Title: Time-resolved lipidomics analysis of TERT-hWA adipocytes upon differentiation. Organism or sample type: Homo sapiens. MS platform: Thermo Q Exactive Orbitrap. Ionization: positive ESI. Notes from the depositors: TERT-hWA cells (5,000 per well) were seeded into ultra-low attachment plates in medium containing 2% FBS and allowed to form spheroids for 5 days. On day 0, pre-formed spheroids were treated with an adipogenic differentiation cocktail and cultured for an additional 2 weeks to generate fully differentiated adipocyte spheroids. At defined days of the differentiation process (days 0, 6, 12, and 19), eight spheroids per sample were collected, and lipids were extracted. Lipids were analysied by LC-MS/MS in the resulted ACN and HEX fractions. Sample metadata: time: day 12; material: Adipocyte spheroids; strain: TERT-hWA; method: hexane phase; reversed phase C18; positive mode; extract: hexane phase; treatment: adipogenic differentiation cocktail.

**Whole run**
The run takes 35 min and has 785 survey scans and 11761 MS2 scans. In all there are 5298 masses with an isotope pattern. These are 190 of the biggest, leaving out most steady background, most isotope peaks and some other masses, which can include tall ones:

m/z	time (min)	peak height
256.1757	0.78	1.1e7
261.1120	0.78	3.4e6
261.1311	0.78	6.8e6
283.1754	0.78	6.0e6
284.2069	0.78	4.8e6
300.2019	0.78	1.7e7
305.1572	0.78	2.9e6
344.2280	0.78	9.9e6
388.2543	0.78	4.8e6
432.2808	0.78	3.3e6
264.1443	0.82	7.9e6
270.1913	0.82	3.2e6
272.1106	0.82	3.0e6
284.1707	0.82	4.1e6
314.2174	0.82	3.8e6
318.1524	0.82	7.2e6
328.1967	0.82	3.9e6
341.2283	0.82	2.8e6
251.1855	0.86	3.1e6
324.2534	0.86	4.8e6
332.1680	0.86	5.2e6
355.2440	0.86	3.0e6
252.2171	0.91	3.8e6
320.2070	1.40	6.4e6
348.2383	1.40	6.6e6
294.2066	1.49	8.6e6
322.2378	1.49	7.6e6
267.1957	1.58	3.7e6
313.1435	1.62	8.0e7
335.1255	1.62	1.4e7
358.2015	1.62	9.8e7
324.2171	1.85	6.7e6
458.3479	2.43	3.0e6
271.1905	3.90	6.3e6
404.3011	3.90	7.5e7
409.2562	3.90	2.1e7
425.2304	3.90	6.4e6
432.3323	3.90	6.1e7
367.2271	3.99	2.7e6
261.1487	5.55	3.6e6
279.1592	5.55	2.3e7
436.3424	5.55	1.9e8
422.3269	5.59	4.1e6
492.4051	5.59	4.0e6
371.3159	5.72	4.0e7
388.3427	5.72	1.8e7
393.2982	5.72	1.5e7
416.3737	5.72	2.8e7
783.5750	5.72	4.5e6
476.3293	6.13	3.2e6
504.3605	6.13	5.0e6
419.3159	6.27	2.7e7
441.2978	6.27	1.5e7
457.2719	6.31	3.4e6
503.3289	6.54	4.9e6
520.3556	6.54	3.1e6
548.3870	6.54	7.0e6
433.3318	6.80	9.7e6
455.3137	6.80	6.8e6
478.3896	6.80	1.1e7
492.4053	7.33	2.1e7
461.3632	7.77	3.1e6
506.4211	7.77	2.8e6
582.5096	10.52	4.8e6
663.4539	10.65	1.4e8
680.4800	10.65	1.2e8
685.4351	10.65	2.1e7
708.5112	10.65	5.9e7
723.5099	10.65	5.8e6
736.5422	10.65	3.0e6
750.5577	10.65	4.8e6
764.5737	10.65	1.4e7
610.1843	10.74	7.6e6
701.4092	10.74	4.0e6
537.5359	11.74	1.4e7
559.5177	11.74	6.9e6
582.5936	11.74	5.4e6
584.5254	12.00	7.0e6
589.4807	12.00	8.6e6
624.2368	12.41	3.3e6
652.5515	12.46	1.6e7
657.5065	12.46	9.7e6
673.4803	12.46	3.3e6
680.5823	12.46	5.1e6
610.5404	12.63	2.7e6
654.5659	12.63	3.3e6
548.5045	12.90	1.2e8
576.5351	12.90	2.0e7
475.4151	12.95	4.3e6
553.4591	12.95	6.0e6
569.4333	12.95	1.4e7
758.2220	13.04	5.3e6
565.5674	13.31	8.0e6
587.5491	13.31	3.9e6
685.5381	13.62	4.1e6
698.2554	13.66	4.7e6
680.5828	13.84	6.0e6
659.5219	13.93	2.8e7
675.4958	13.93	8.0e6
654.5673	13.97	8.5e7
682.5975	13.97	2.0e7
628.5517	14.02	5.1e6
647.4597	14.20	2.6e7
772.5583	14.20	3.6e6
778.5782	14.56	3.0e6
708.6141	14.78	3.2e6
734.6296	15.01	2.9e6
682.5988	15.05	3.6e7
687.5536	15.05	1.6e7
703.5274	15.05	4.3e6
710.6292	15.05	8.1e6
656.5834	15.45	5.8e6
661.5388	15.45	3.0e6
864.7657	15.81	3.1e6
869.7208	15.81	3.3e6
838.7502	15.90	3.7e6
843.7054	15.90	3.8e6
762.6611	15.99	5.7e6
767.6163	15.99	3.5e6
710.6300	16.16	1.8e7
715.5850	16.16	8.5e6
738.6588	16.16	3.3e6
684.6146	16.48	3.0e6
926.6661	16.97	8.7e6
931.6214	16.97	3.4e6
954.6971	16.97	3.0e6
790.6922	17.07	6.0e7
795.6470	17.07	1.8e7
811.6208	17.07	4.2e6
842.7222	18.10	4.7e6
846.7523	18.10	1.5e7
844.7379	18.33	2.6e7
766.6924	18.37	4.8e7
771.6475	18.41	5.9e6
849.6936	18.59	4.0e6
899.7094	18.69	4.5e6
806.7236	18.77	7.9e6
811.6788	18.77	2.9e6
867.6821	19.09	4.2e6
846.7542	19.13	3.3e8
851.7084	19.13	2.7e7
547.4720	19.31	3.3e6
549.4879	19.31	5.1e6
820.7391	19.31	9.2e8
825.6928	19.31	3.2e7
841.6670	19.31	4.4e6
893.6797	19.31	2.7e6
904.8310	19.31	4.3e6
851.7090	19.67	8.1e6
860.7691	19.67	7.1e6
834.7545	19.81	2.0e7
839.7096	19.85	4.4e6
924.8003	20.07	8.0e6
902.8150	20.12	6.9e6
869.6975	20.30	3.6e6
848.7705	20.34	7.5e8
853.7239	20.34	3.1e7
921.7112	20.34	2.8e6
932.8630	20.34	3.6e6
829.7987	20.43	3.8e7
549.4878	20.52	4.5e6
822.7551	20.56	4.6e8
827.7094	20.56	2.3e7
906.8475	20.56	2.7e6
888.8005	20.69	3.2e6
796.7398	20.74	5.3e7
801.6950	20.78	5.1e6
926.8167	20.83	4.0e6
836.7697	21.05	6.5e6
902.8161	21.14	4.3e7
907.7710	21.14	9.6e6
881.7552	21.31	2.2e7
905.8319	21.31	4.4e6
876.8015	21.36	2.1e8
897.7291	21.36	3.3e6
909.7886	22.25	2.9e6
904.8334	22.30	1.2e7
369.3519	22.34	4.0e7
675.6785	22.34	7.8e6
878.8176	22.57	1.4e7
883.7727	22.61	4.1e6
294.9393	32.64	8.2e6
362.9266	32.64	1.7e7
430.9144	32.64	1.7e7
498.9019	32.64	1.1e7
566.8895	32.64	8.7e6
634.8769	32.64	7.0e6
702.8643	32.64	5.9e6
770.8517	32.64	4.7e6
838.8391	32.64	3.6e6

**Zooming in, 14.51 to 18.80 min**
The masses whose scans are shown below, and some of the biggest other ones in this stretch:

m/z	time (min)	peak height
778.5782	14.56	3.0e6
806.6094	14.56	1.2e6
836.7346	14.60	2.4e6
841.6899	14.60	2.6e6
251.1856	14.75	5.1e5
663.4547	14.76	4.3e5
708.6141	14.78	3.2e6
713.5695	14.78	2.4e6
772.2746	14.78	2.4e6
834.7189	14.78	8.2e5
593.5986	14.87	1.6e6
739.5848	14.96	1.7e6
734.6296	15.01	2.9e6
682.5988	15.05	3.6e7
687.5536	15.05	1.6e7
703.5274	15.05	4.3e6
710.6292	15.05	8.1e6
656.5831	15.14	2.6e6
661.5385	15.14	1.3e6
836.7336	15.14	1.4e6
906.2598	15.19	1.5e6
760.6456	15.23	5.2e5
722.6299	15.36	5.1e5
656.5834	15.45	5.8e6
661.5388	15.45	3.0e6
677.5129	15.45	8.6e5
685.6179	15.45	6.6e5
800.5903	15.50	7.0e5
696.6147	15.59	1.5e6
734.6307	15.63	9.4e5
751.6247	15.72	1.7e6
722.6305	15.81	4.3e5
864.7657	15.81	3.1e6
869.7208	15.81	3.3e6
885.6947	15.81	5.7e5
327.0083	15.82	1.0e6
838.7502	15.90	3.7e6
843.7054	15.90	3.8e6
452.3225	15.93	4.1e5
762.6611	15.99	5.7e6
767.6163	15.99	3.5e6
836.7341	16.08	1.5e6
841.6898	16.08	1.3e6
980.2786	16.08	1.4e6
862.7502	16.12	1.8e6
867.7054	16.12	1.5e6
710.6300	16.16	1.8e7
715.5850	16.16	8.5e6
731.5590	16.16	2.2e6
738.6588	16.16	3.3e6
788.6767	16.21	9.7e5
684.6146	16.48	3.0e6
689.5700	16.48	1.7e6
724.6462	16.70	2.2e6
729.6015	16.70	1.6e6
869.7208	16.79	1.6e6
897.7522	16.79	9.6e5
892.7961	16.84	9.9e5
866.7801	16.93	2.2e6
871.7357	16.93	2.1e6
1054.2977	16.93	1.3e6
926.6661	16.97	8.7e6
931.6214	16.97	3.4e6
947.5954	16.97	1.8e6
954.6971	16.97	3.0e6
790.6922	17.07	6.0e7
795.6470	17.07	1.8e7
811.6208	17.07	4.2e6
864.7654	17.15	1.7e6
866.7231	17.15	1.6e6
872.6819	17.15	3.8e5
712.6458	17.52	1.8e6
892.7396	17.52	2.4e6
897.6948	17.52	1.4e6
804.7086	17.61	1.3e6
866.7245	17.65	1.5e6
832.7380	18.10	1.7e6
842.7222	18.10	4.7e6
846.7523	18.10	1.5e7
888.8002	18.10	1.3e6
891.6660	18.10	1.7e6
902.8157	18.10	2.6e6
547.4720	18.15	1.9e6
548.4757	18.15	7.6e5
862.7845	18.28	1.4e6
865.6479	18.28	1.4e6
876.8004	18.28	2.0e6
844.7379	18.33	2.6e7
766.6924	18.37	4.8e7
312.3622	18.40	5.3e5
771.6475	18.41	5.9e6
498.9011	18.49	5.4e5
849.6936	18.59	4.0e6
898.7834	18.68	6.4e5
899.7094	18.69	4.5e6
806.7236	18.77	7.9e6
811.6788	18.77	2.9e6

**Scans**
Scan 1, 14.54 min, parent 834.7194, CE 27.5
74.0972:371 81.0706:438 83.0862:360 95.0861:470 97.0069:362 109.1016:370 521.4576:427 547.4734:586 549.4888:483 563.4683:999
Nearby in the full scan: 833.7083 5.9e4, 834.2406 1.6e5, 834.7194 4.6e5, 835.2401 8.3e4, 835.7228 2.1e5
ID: Ion formula C51H96NO7+; adduct and structure open. Likely class: Glycerolipids.
Peak formulas, by exact mass: 563.4683 = C35H63O5+ | 549.4888 = C35H65O4+ | 547.4734 = C35H63O4+ | 521.4576 = C33H61O4+ | 109.1016 = C8H13+ | 95.0861 = C7H11+ | 83.0862 = C6H11+ | 81.0706 = C6H9+

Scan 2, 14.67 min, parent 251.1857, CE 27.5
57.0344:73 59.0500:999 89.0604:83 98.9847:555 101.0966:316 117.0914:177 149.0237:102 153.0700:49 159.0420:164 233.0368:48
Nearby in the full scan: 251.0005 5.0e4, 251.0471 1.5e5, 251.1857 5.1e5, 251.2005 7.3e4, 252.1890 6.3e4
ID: Ion C12H27O5+, likely [M+H]+ of C12H26O5; structure open. Likely class: Organooxygen compounds.
Peak formulas, by exact mass: 117.0914 = C6H13O2+ | 101.0966 = C6H13O+ | 89.0604 = C4H9O2+ | 59.0500 = C3H7O+ | 57.0344 = C3H5O+
Structure candidates for C12H26O5 [M+H]+, most likely first: Tetrapropylene glycol, CC(O)COC(C)COC(C)COC(C)CO (31%) | 1-[2-[2-(2-hydroxypropoxy)propoxy]propoxy]propan-2-ol, CC(O)COCC(C)OCC(C)OCC(C)O (6%) | 3-[3-[3-(3-hydroxypropoxy)propoxy]propoxy]propan-1-ol, OCCCOCCCOCCCOCCCO (5%) | CC(O)COC(C)COCC(C)OCC(C)O (3%) | none of these (55%)

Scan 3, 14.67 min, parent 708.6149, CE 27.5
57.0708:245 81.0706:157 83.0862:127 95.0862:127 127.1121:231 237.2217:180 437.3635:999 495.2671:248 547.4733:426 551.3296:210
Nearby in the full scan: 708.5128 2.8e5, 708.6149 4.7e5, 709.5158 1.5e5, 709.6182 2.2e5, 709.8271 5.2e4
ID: [M+NH4]+ of TG 40:2, C43H78O6 (rule-based lipid annotation).
Peak formulas, by exact mass: 547.4733 = C35H63O4+ | 437.3635 = C27H49O4+ | 237.2217 = C16H29O+ | 127.1121 = C8H15O+ | 95.0862 = C7H11+ | 83.0862 = C6H11+ | 81.0706 = C6H9+ | 57.0708 = C4H9+

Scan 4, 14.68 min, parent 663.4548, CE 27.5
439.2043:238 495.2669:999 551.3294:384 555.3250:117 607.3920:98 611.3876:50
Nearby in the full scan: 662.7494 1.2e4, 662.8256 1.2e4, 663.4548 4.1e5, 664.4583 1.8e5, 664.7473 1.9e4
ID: [M+H]+, C42H63O4P, CC(C)(C)c1ccc(OP(=O)(Oc2ccc(C(C)(C)C)cc2C(C)(C)C)Oc2ccc(C(C)(C)C)cc2C(C)(C)C)c(C(C)(C)C)c1, Tris(2,4-di-tert-butylphenyl)phosphate [level 2]. Class: Organic acids and derivatives > Organic phosphoric acids and derivatives.
Peak formulas, by exact mass: 607.3920 = C38H56O4P+ | 551.3294 = C34H48O4P+ | 495.2669 = C30H40O4P+ | 439.2043 = C26H32O4P+

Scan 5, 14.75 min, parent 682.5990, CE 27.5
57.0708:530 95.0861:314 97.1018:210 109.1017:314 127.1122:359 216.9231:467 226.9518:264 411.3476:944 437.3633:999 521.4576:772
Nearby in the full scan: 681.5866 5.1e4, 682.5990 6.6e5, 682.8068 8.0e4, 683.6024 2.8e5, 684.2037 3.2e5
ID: Lipid: TG 38:1 (C41H76O6, [M+NH4]+). Sum composition; the individual chains are not resolved.
Peak formulas, by exact mass: 521.4576 = C33H61O4+ | 437.3633 = C27H49O4+ | 411.3476 = C25H47O4+ | 127.1122 = C8H15O+ | 109.1017 = C8H13+ | 97.1018 = C7H13+ | 95.0861 = C7H11+ | 57.0708 = C4H9+

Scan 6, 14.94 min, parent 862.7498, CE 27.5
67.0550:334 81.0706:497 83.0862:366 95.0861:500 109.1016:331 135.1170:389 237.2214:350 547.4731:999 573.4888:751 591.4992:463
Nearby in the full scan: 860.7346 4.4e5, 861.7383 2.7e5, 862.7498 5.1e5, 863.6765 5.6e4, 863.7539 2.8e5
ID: Tentative composition C53H100NO7+.
Peak formulas, by exact mass: 591.4992 = C37H67O5+ | 573.4888 = C37H65O4+ | 547.4731 = C35H63O4+ | 237.2214 = C16H29O+ | 135.1170 = C10H15+ | 109.1016 = C8H13+ | 95.0861 = C7H11+ | 83.0862 = C6H11+ | 81.0706 = C6H9+ | 67.0550 = C5H7+

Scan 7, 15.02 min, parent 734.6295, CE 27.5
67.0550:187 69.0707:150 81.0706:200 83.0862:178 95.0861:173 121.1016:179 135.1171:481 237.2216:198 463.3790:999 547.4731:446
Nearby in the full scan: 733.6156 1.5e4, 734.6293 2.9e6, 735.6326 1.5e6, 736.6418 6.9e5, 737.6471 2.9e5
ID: Level 3: TG 42:3 | C45H80O6 | [M+NH4]+.
Peak formulas, by exact mass: 547.4731 = C35H63O4+ | 463.3790 = C29H51O4+ | 237.2216 = C16H29O+ | 135.1171 = C10H15+ | 121.1016 = C9H13+ | 95.0861 = C7H11+ | 83.0862 = C6H11+ | 81.0706 = C6H9+ | 69.0707 = C5H9+ | 67.0550 = C5H7+

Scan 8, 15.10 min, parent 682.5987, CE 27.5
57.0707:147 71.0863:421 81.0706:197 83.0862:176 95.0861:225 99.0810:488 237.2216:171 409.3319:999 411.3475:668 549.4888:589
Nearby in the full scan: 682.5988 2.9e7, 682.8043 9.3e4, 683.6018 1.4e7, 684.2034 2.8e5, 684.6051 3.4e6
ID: triacylglycerol; TG 38:1; C41H76O6; [M+NH4]+.
Peak formulas, by exact mass: 549.4888 = C35H65O4+ | 411.3475 = C25H47O4+ | 409.3319 = C25H45O4+ | 237.2216 = C16H29O+ | 99.0810 = C6H11O+ | 95.0861 = C7H11+ | 83.0862 = C6H11+ | 81.0706 = C6H9+ | 71.0863 = C5H11+ | 57.0707 = C4H9+

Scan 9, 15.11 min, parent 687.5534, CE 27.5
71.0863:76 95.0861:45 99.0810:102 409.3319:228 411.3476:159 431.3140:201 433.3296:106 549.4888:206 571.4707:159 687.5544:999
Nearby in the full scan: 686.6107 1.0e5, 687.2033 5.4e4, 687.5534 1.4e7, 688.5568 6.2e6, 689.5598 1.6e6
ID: This mass peaks at the same time as that of scan 5, and the two masses fit one molecule, C41H76O6, as [M+NH4]+ there and [M+Na]+ here. So this ion is probably C41H76NaO6+.
Peak formulas, by exact mass: 687.5544 = C41H76NaO6+ precursor | 571.4707 = C35H64NaO4+ | 433.3296 = C25H46NaO4+ | 431.3140 = C25H44NaO4+ | 99.0810 = C6H11O+ | 95.0861 = C7H11+ | 71.0863 = C5H11+

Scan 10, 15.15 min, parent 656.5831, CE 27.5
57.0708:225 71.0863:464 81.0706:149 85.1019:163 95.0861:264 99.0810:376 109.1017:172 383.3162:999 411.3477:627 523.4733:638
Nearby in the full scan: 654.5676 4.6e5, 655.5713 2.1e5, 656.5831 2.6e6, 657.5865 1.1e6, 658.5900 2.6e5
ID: triacylglycerol; TG 36:0; C39H74O6; [M+NH4]+.
Peak formulas, by exact mass: 523.4733 = C33H63O4+ | 411.3477 = C25H47O4+ | 383.3162 = C23H43O4+ | 109.1017 = C8H13+ | 99.0810 = C6H11O+ | 95.0861 = C7H11+ | 85.1019 = C6H13+ | 81.0706 = C6H9+ | 71.0863 = C5H11+ | 57.0708 = C4H9+

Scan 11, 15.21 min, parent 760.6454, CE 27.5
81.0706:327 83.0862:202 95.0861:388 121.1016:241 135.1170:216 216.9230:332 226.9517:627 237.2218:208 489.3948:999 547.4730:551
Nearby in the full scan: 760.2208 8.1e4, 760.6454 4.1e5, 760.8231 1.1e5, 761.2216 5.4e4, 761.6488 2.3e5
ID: triacylglycerol; TG 44:4; C47H82O6; [M+NH4]+.
Peak formulas, by exact mass: 547.4730 = C35H63O4+ | 489.3948 = C31H53O4+ | 237.2218 = C16H29O+ | 135.1170 = C10H15+ | 121.1016 = C9H13+ | 95.0861 = C7H11+ | 83.0862 = C6H11+ | 81.0706 = C6H9+

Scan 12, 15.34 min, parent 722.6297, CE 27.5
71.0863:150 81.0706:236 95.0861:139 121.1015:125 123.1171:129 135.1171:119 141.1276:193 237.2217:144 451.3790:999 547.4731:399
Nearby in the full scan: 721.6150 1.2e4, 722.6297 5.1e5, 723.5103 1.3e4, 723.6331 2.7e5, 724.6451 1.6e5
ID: [M+NH4]+ of TG 41:2, C44H80O6 (rule-based lipid annotation).
Peak formulas, by exact mass: 547.4731 = C35H63O4+ | 451.3790 = C28H51O4+ | 237.2217 = C16H29O+ | 141.1276 = C9H17O+ | 135.1171 = C10H15+ | 123.1171 = C9H15+ | 121.1015 = C9H13+ | 95.0861 = C7H11+ | 81.0706 = C6H9+ | 71.0863 = C5H11+

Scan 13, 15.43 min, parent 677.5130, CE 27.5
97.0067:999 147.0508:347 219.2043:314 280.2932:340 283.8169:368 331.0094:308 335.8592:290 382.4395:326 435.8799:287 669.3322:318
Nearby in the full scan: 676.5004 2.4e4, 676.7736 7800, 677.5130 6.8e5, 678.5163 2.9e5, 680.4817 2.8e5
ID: Ion formula C39H74KO6+; adduct and structure open. This ion alone may not settle the call. Much of the strong signal is not assigned to this ion.

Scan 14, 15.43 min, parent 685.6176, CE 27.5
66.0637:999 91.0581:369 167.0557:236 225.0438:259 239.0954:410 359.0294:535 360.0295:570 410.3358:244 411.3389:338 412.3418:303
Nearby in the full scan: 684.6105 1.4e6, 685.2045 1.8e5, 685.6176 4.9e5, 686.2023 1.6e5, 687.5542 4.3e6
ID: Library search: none. Formula: undetermined.

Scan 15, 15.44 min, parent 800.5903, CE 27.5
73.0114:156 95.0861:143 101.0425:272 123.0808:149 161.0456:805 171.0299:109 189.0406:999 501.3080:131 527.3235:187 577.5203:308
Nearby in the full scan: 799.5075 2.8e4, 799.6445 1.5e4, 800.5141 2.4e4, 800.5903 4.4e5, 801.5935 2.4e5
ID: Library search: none. Formula: undetermined. By mass alone: 171.0299 C7H7O5+, 123.0808 C8H11O+, 95.0861 C7H11+.

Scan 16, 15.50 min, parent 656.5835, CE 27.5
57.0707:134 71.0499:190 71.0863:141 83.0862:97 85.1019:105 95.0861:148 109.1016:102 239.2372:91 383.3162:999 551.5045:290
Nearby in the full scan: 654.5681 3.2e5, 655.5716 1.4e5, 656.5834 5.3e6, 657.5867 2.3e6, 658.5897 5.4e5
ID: Elutes with scan 13, and the two masses fit one molecule, C39H74O6, as [M+K]+ there and [M+NH4]+ here. So this ion is probably C39H78NO6+.
Peak formulas, by exact mass: 551.5045 = C35H67O4+ | 383.3162 = C23H43O4+ | 239.2372 = C16H31O+ | 109.1016 = C8H13+ | 95.0861 = C7H11+ | 85.1019 = C6H13+ | 83.0862 = C6H11+ | 71.0863 = C5H11+ | 71.0499 = C4H7O+ | 57.0707 = C4H9+

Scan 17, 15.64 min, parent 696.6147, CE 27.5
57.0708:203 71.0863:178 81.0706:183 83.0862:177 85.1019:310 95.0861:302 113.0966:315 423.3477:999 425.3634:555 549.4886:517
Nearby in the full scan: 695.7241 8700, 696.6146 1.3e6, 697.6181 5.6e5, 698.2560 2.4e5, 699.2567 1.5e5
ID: triacylglycerol; TG 39:1; C42H78O6; [M+NH4]+.
Peak formulas, by exact mass: 549.4886 = C35H65O4+ | 425.3634 = C26H49O4+ | 423.3477 = C26H47O4+ | 113.0966 = C7H13O+ | 95.0861 = C7H11+ | 85.1019 = C6H13+ | 83.0862 = C6H11+ | 81.0706 = C6H9+ | 71.0863 = C5H11+ | 57.0708 = C4H9+

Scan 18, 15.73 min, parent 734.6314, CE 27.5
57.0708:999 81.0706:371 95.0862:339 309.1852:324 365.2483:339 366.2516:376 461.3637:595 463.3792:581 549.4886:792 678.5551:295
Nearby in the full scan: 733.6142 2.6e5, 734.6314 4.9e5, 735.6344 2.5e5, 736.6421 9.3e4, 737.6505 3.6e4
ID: [M+NH4]+ of TG 42:3, C45H80O6 (rule-based lipid annotation).
Peak formulas, by exact mass: 549.4886 = C35H65O4+ | 463.3792 = C29H51O4+ | 461.3637 = C29H49O4+ | 365.2483 = C25H33O2+ | 309.1852 = C21H25O2+ | 95.0862 = C7H11+ | 81.0706 = C6H9+ | 57.0708 = C4H9+

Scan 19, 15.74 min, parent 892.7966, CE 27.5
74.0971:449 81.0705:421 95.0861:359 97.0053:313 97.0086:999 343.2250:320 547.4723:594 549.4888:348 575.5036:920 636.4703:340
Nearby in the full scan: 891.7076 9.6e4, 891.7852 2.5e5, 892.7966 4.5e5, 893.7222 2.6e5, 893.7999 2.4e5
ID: Tentative composition C55H106NO7+. The call may need more than this one scan.
Peak formulas, by exact mass: 575.5036 = C37H67O4+ | 549.4888 = C35H65O4+ | 547.4723 = C35H63O4+ | 95.0861 = C7H11+ | 81.0705 = C6H9+

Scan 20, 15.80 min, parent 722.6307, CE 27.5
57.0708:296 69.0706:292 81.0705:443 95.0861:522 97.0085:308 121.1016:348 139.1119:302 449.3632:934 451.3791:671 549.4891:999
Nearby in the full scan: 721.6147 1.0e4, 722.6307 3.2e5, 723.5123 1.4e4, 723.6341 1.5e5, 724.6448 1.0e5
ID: Level 3: TG 41:2 | C44H80O6 | [M+NH4]+. Only the total of carbons and double bonds is known.
Peak formulas, by exact mass: 549.4891 = C35H65O4+ | 451.3791 = C28H51O4+ | 449.3632 = C28H49O4+ | 139.1119 = C9H15O+ | 121.1016 = C9H13+ | 95.0861 = C7H11+ | 81.0705 = C6H9+ | 69.0706 = C5H9+ | 57.0708 = C4H9+

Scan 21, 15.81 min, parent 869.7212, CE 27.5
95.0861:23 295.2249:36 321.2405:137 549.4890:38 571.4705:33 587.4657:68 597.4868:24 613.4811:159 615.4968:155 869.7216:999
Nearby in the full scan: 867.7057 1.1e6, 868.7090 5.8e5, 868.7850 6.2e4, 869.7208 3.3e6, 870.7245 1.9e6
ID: Tentative composition C53H98NaO7+.
Peak formulas, by exact mass: 869.7216 = C53H98NaO7+ precursor | 615.4968 = C37H68NaO5+ | 613.4811 = C37H66NaO5+ | 597.4868 = C37H66NaO4+ | 587.4657 = C35H64NaO5+ | 571.4705 = C35H64NaO4+ | 321.2405 = C18H34NaO3+ | 295.2249 = C16H32NaO3+ | 95.0861 = C7H11+

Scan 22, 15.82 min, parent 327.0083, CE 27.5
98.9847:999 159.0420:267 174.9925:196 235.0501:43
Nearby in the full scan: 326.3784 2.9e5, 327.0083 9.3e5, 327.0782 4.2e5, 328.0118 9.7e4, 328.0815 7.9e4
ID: Tentative composition C9H19Cl3O4P+.

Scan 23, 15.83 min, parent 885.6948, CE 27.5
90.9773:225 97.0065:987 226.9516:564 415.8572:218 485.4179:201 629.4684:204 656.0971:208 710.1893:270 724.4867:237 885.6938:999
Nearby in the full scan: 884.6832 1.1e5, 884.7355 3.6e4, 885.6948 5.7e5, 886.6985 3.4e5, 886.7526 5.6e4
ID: Elutes with scan 21, and the two masses fit one molecule, C53H98O7, as [M+Na]+ there and [M+K]+ here. That would make the ion C53H98KO7+.

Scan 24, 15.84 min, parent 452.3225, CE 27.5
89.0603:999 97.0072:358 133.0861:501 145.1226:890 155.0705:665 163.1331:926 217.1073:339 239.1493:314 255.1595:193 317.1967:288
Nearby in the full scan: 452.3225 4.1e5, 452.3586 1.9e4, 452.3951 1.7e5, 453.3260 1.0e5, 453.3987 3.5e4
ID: Likely Bis[2-(2-butoxyethoxy)ethyl] hexandioate, CCCCOCCOCCOC(=O)CCCCC(=O)OCCOCCOCCCC (C22H42O8, [M+NH4]+).
Peak formulas, by exact mass: 239.1493 = C10H23O6+ | 217.1073 = C10H17O5+ | 163.1331 = C8H19O3+ | 155.0705 = C8H11O3+ | 145.1226 = C8H17O2+ | 133.0861 = C6H13O3+ | 89.0603 = C4H9O2+
Structure candidates for C22H42O8 [M+NH4]+, most likely first: Bis[2-(2-butoxyethoxy)ethyl] hexandioate, CCCCOCCOCCOC(=O)CCCCC(=O)OCCOCCOCCCC (72%) | none of these (28%)

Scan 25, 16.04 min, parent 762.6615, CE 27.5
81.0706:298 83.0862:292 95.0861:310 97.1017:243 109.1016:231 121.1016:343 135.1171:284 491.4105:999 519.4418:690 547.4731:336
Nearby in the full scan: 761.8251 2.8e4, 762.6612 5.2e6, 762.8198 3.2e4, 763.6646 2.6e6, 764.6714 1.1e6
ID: triacylglycerol; TG 44:3; C47H84O6; [M+NH4]+.
Peak formulas, by exact mass: 547.4731 = C35H63O4+ | 519.4418 = C33H59O4+ | 491.4105 = C31H55O4+ | 135.1171 = C10H15+ | 121.1016 = C9H13+ | 109.1016 = C8H13+ | 97.1017 = C7H13+ | 95.0861 = C7H11+ | 83.0862 = C6H11+ | 81.0706 = C6H9+

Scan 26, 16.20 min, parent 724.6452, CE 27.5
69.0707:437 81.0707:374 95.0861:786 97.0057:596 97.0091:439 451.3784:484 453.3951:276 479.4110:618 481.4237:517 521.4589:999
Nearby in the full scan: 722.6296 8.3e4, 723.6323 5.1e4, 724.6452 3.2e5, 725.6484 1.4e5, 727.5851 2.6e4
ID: [M+NH4]+ of TG 41:1, C44H82O6 (rule-based lipid annotation).
Peak formulas, by exact mass: 521.4589 = C33H61O4+ | 479.4110 = C30H55O4+ | 453.3951 = C28H53O4+ | 451.3784 = C28H51O4+ | 95.0861 = C7H11+ | 81.0707 = C6H9+ | 69.0707 = C5H9+

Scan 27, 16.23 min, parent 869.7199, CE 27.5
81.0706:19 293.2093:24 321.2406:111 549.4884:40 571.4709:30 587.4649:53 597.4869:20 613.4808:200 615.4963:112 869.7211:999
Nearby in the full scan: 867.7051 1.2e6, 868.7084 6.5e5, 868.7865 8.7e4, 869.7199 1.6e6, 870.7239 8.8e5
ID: Tentative composition C53H98NaO7+.
Peak formulas, by exact mass: 869.7211 = C53H98NaO7+ precursor | 615.4963 = C37H68NaO5+ | 613.4808 = C37H66NaO5+ | 597.4869 = C37H66NaO4+ | 587.4649 = C35H64NaO5+ | 571.4709 = C35H64NaO4+ | 321.2406 = C18H34NaO3+ | 293.2093 = C16H30NaO3+ | 81.0706 = C6H9+

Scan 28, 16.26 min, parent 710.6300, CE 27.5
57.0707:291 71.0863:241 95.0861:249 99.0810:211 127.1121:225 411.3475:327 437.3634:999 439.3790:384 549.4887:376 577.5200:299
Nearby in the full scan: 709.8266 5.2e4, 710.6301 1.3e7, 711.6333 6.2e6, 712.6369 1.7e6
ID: Lipid: TG 40:1 (C43H80O6, [M+NH4]+).
Peak formulas, by exact mass: 577.5200 = C37H69O4+ | 549.4887 = C35H65O4+ | 439.3790 = C27H51O4+ | 437.3634 = C27H49O4+ | 411.3475 = C25H47O4+ | 127.1121 = C8H15O+ | 99.0810 = C6H11O+ | 95.0861 = C7H11+ | 71.0863 = C5H11+ | 57.0707 = C4H9+

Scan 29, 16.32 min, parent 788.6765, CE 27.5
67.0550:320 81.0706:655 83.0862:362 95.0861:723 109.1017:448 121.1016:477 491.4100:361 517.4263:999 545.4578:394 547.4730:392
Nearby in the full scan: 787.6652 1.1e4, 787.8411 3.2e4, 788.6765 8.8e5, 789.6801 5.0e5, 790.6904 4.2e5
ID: Level 3: TG 46:4 | C49H86O6 | [M+NH4]+.
Peak formulas, by exact mass: 547.4730 = C35H63O4+ | 545.4578 = C35H61O4+ | 517.4263 = C33H57O4+ | 491.4100 = C31H55O4+ | 121.1016 = C9H13+ | 109.1017 = C8H13+ | 95.0861 = C7H11+ | 83.0862 = C6H11+ | 81.0706 = C6H9+ | 67.0550 = C5H7+

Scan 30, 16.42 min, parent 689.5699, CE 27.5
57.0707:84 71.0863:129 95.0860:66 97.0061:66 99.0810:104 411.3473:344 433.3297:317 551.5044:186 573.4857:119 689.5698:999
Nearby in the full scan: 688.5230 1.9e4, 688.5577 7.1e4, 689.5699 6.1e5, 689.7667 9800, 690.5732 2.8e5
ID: Ion C41H78NaO6+, likely [M+Na]+ of C41H78O6; structure open. Likely class: Glycerolipids.
Peak formulas, by exact mass: 689.5698 = C41H78NaO6+ precursor | 573.4857 = C35H66NaO4+ | 433.3297 = C25H46NaO4+ | 99.0810 = C6H11O+ | 95.0860 = C7H11+ | 71.0863 = C5H11+ | 57.0707 = C4H9+

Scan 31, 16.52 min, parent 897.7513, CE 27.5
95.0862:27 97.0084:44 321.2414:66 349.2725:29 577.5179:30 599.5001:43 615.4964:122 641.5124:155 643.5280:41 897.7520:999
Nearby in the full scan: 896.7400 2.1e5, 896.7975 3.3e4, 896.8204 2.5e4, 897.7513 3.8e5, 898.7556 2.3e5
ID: Tentative composition C55H102NaO7+.
Peak formulas, by exact mass: 897.7520 = C55H102NaO7+ precursor | 643.5280 = C39H72NaO5+ | 641.5124 = C39H70NaO5+ | 615.4964 = C37H68NaO5+ | 577.5179 = C35H70NaO4+ | 349.2725 = C20H38NaO3+ | 321.2414 = C18H34NaO3+ | 95.0862 = C7H11+

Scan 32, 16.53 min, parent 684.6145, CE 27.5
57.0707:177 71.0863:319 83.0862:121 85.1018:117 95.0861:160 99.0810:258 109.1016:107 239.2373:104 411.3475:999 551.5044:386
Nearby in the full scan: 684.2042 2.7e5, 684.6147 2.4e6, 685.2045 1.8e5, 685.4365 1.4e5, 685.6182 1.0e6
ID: Elutes with scan 30, and together they fit one molecule, C41H78O6, as [M+Na]+ there and [M+NH4]+ here. Lipid: TG 38:0 (C41H78O6, [M+NH4]+).
Peak formulas, by exact mass: 551.5044 = C35H67O4+ | 411.3475 = C25H47O4+ | 239.2373 = C16H31O+ | 109.1016 = C8H13+ | 99.0810 = C6H11O+ | 95.0861 = C7H11+ | 85.1018 = C6H13+ | 83.0862 = C6H11+ | 71.0863 = C5H11+ | 57.0707 = C4H9+

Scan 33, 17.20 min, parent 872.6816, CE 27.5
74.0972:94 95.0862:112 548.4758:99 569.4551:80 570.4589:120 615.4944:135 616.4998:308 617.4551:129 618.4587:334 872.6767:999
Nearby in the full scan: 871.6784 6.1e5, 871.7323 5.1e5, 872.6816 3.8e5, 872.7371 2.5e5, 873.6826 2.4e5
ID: Tentative composition C55H92NaO6+. The selected precursor is its M+1 isotope peak.

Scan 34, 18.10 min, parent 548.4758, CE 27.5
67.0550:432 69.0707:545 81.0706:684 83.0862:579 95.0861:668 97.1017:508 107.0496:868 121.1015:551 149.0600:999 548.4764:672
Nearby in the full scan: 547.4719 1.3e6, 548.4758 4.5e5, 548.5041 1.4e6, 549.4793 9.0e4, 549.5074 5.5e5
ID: Tentative composition C35H63O4+. The spectrum may be mixed.

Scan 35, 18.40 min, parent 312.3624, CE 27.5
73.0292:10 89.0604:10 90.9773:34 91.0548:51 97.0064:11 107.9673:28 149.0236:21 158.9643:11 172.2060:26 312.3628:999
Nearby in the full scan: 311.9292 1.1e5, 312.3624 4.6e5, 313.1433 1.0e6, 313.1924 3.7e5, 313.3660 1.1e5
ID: Tentative composition C21H46N+. The call may need more than this one scan.

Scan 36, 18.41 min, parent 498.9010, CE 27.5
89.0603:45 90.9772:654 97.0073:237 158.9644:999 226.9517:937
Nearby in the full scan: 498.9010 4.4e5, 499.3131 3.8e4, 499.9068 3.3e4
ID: Reads as salt cluster ion.

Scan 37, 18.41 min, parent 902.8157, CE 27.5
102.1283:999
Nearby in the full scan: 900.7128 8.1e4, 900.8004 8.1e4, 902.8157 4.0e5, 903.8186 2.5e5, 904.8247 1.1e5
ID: Tentative composition C57H108NO6+. This scan alone may not settle the call.

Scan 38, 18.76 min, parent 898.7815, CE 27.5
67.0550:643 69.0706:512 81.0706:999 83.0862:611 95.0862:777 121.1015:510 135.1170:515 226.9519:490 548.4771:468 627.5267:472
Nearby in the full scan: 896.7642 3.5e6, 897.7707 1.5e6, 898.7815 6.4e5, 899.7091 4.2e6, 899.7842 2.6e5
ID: Tentative composition C57H102NO6+. The selected precursor is its M+2 isotope peak.

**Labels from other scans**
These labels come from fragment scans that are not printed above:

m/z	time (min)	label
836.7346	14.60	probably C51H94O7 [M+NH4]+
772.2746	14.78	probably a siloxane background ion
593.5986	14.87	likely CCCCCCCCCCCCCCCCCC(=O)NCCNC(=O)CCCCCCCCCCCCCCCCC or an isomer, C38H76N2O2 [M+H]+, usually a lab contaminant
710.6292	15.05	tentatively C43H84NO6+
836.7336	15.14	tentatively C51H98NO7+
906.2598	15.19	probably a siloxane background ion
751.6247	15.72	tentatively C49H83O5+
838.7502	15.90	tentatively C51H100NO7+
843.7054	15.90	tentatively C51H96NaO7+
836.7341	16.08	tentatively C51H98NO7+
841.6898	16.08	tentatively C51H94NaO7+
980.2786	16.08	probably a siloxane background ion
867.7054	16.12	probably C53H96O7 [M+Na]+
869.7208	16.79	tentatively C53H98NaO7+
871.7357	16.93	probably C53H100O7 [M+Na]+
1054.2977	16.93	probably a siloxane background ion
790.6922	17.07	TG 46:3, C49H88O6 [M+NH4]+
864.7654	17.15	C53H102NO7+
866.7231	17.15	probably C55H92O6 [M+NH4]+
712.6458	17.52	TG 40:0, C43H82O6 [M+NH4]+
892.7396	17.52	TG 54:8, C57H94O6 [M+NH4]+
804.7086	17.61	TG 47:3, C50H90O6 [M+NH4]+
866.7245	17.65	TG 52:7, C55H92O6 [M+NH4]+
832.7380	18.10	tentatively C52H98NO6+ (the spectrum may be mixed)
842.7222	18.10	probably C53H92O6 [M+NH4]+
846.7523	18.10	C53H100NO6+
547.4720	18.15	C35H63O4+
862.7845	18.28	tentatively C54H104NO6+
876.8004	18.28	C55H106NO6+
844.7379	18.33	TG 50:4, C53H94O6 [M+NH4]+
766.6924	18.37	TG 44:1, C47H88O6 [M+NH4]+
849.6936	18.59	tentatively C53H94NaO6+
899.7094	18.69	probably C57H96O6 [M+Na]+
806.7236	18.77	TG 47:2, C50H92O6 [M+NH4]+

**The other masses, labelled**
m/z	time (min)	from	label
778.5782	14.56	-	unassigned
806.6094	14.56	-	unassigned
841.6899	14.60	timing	probably [M+Na]+ of the molecule that gives 836.7346 (C51H94O7)
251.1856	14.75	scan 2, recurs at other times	probably C12H26O5 [M+H]+ (perhaps background, or a peak's tail)
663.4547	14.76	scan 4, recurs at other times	putatively Tris(2,4-di-tert-butylphenyl)phosphate, C42H63O4P [M+H]+, usually a lab contaminant (perhaps background, or a peak's tail)
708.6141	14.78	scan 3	TG 40:2, C43H78O6 [M+NH4]+
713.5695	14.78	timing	probably [M+Na]+ of the molecule that gives 708.6141 (TG 40:2)
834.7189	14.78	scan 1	C51H96NO7+
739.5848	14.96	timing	probably [M+Na]+ of the molecule that gives 734.6296 (TG 42:3)
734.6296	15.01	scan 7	TG 42:3, C45H80O6 [M+NH4]+
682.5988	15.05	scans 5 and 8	TG 38:1, C41H76O6 [M+NH4]+
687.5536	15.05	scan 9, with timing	probably [M+Na]+ of the molecule that gives 682.5988 (TG 38:1)
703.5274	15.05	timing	probably [M+K]+ of the molecule that gives 682.5988 (TG 38:1)
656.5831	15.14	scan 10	TG 36:0, C39H74O6 [M+NH4]+
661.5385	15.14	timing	probably [M+Na]+ of the molecule that gives 656.5831 (TG 36:0)
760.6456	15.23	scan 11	TG 44:4, C47H82O6 [M+NH4]+
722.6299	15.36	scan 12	TG 41:2, C44H80O6 [M+NH4]+
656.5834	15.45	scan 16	probably C39H74O6 [M+NH4]+
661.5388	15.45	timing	probably [M+Na]+ of the molecule that gives 656.5834 (C39H74O6)
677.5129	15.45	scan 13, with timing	probably [M+K]+ of the molecule that gives 656.5834 (C39H74O6)
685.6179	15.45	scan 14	unassigned
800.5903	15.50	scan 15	unassigned
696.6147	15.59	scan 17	TG 39:1, C42H78O6 [M+NH4]+
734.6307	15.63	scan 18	TG 42:3, C45H80O6 [M+NH4]+
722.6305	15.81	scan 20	TG 41:2, C44H80O6 [M+NH4]+
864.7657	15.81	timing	probably [M+NH4]+ of the molecule that gives 869.7208 (tentatively C53H98O7)
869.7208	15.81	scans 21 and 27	tentatively C53H98NaO7+, which with 864.7657 and 885.6947 fits [M+Na]+ of C53H98O7
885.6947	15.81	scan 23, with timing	probably [M+K]+ of the molecule that gives 869.7208 (tentatively C53H98O7)
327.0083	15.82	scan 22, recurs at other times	tentatively C9H19Cl3O4P+ (perhaps background, or a peak's tail)
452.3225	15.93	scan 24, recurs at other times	likely Bis[2-(2-butoxyethoxy)ethyl] hexandioate, C22H42O8 [M+NH4]+, usually a lab contaminant (perhaps background, or a peak's tail)
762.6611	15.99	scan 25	TG 44:3, C47H84O6 [M+NH4]+
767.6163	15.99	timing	probably [M+Na]+ of the molecule that gives 762.6611 (TG 44:3)
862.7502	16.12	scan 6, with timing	probably [M+NH4]+ of the molecule that gives 867.7054 (C53H96O7)
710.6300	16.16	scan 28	TG 40:1, C43H80O6 [M+NH4]+
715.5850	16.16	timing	probably [M+Na]+ of the molecule that gives 710.6300 (TG 40:1)
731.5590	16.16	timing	probably [M+K]+ of the molecule that gives 710.6300 (TG 40:1)
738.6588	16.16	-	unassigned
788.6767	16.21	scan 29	TG 46:4, C49H86O6 [M+NH4]+
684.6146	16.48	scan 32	TG 38:0, C41H78O6 [M+NH4]+
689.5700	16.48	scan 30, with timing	probably [M+Na]+ of the molecule that gives 684.6146 (TG 38:0)
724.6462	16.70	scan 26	TG 41:1, C44H82O6 [M+NH4]+
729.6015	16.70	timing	probably [M+Na]+ of the molecule that gives 724.6462 (TG 41:1)
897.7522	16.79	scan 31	tentatively C55H102NaO7+
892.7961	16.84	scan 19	tentatively C55H106NO7+
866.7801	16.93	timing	probably [M+NH4]+ of the molecule that gives 871.7357 (C53H100O7)
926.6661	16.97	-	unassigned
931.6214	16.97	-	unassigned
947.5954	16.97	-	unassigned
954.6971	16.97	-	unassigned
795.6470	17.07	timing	probably [M+Na]+ of the molecule that gives 790.6922 (TG 46:3)
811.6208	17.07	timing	probably [M+K]+ of the molecule that gives 790.6922 (TG 46:3)
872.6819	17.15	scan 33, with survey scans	probably an isotope peak of 871.6785
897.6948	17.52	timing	probably [M+Na]+ of the molecule that gives 892.7396 (TG 54:8)
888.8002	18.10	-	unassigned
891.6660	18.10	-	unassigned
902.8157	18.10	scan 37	tentatively C57H108NO6+
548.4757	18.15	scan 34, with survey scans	probably an isotope peak of 547.4720
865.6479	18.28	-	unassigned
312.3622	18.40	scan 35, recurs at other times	tentatively C21H46N+ (perhaps background, or a peak's tail)
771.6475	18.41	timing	probably [M+Na]+ of the molecule that gives 766.6924 (TG 44:1)
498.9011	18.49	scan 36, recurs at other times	probably a salt cluster ion (perhaps background, or a peak's tail)
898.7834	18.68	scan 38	perhaps an isotope peak of C57H102NO6+
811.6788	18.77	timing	probably [M+Na]+ of the molecule that gives 806.7236 (TG 47:2)

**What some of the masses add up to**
- At 14.60 min, 2 masses probably come from one molecule, C51H94O7: 836.7346 [M+NH4]+ and 841.6899 [M+Na]+.
- At 14.78 min, 2 masses probably come from one molecule, TG 40:2 (C43H78O6): 708.6141 [M+NH4]+ and 713.5695 [M+Na]+.
- At 15.01 min, 2 masses probably come from one molecule, TG 42:3 (C45H80O6): 734.6296 [M+NH4]+ and 739.5848 [M+Na]+.
- At 15.05 min, 3 masses probably come from one molecule, TG 38:1 (C41H76O6): 682.5988 [M+NH4]+, 687.5536 [M+Na]+ and 703.5274 [M+K]+.
- At 15.14 min, 2 masses probably come from one molecule, TG 36:0 (C39H74O6): 656.5831 [M+NH4]+ and 661.5385 [M+Na]+.
- At 15.45 min, 3 masses probably come from one molecule, C39H74O6: 656.5834 [M+NH4]+, 661.5388 [M+Na]+ and 677.5129 [M+K]+.
- At 15.81 min, 3 masses probably come from one molecule, C53H98O7: 869.7208 [M+Na]+, 864.7657 [M+NH4]+ and 885.6947 [M+K]+.
- At 15.99 min, 2 masses probably come from one molecule, TG 44:3 (C47H84O6): 762.6611 [M+NH4]+ and 767.6163 [M+Na]+.
- At 16.12 min, 2 masses probably come from one molecule, C53H96O7: 867.7054 [M+Na]+ and 862.7502 [M+NH4]+.
- At 16.16 min, 3 masses probably come from one molecule, TG 40:1 (C43H80O6): 710.6300 [M+NH4]+, 715.5850 [M+Na]+ and 731.5590 [M+K]+.
- At 16.48 min, 2 masses probably come from one molecule, TG 38:0 (C41H78O6): 684.6146 [M+NH4]+ and 689.5700 [M+Na]+.
- At 16.70 min, 2 masses probably come from one molecule, TG 41:1 (C44H82O6): 724.6462 [M+NH4]+ and 729.6015 [M+Na]+.
- At 16.93 min, 2 masses probably come from one molecule, C53H100O7: 871.7357 [M+Na]+ and 866.7801 [M+NH4]+.
- At 17.07 min, 3 masses probably come from one molecule, TG 46:3 (C49H88O6): 790.6922 [M+NH4]+, 795.6470 [M+Na]+ and 811.6208 [M+K]+.
- At 17.52 min, 2 masses probably come from one molecule, TG 54:8 (C57H94O6): 892.7396 [M+NH4]+ and 897.6948 [M+Na]+.
- At 18.37 min, 2 masses probably come from one molecule, TG 44:1 (C47H88O6): 766.6924 [M+NH4]+ and 771.6475 [M+Na]+.
- At 18.77 min, 2 masses probably come from one molecule, TG 47:2 (C50H92O6): 806.7236 [M+NH4]+ and 811.6788 [M+Na]+.